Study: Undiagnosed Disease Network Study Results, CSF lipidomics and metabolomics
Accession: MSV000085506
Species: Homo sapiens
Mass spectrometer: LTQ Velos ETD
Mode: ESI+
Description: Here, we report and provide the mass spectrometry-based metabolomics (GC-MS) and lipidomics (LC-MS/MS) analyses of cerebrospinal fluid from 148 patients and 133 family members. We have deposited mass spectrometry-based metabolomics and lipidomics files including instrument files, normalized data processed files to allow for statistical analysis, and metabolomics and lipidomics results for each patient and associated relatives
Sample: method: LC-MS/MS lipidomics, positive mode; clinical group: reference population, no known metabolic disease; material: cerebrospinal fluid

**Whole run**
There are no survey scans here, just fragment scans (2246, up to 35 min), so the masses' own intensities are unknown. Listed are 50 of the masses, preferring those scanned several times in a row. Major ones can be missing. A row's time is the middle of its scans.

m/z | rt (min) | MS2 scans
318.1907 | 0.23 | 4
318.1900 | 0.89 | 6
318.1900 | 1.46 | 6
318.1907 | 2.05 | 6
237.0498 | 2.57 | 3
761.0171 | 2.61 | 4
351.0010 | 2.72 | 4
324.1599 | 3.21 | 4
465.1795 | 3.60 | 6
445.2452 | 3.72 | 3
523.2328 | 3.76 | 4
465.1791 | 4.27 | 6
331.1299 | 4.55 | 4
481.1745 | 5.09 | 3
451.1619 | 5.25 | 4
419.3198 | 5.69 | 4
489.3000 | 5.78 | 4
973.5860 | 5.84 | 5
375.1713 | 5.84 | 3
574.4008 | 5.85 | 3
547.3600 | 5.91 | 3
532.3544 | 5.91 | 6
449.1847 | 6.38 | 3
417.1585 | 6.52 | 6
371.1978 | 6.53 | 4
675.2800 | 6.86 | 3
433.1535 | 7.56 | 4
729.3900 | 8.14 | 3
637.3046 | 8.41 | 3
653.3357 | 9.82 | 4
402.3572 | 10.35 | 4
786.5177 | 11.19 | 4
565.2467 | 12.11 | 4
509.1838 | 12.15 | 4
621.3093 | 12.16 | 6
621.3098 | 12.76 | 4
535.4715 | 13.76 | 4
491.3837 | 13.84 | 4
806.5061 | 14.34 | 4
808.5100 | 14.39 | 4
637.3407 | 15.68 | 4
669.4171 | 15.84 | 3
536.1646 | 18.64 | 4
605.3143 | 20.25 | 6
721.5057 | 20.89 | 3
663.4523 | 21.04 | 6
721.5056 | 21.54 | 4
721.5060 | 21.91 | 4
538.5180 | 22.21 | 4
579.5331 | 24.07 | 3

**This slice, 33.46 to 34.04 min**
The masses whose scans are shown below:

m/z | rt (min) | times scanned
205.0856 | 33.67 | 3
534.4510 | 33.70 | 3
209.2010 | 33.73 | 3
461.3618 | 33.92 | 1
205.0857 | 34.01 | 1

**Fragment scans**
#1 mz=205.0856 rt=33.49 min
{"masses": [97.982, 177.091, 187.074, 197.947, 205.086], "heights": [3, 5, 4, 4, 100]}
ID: Tentative composition C12H13O3+. This scan alone may not settle the call.

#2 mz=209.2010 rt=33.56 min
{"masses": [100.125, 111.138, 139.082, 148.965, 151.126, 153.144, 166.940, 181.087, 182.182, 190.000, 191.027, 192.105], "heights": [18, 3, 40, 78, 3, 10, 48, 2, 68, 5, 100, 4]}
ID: Tentative composition C13H25N2+. This scan alone may not settle the call. Much of the strong signal is not assigned to this ion.

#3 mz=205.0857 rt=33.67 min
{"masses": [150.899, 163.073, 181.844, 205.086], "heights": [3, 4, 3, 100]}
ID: Tentative composition C12H13O3+. This scan alone may not settle the call.

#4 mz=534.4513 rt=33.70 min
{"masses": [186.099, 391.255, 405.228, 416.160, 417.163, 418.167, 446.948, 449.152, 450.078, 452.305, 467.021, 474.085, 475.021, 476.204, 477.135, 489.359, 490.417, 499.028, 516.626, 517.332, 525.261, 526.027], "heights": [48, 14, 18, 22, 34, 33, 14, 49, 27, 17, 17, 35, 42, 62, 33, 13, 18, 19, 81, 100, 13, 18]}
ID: Tentative composition C33H60NO4+. This scan alone may not settle the call. Much of the strong signal is not assigned to this ion.

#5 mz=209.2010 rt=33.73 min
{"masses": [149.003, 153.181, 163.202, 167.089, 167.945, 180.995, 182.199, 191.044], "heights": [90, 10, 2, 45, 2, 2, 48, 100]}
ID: Likely siloxane background ion. This scan alone may not settle the call.

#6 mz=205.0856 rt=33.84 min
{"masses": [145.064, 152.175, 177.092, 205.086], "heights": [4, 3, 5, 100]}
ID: Likely formula C12H12O3 ([M+H]+, ion C12H13O3+).
Chance of each structure for C12H12O3 [M+H]+: 16% 3,6,7,8-tetrahydro-2H-furo[2,3-g]chromene-4-carbaldehyde, O=Cc1c2c(cc3c1OCCC3)OCC2 | 4% 6-methoxy-1-methyl-3-oxo-1,2-dihydroindene-4-carbaldehyde, COc1cc(C=O)c2c(c1)C(C)CC2=O | 80% other
Peaks: m/z 145.064 C10H9O+ loss of C2H4O2 | m/z 177.092 C11H13O2+ loss of CO | m/z 205.086 precursor

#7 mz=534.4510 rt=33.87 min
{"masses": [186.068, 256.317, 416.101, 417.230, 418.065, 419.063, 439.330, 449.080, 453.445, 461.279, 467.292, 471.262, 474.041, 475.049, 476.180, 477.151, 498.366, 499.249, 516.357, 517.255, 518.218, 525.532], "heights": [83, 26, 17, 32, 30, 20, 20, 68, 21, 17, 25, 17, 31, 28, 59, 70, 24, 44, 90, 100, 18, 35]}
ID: Tentative composition C33H60NO4+. This scan alone may not settle the call.

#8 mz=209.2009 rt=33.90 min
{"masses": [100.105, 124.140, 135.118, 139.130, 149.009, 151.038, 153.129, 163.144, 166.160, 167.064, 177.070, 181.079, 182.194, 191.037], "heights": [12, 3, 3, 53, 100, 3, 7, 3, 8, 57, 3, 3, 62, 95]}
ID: Likely siloxane background ion. This scan alone may not settle the call.

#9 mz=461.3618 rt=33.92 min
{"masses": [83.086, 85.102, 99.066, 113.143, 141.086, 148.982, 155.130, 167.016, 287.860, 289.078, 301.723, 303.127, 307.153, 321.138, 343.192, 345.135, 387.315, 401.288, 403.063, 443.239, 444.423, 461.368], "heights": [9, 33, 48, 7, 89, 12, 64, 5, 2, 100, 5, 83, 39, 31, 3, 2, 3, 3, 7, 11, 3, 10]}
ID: Low-mass fragments fit 85.102 C6H13+, 83.086 C6H11+.

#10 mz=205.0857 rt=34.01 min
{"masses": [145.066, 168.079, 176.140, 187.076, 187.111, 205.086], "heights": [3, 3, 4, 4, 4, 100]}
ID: Likely formula C12H12O3 ([M+H]+, ion C12H13O3+).

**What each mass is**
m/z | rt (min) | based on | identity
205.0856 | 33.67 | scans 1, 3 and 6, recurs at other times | probably C12H12O3 [M+H]+ (perhaps background, or a peak's tail)
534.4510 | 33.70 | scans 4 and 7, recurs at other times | tentatively C33H60NO4+ (the spectrum may be mixed) (perhaps background, or a peak's tail)
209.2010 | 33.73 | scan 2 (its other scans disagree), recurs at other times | tentatively C13H25N2+ (the spectrum may be mixed) (perhaps background, or a peak's tail)
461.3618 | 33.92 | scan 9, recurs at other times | unlabelled (perhaps background, or a peak's tail)
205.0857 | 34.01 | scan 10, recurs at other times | probably C12H12O3 [M+H]+ (perhaps background, or a peak's tail)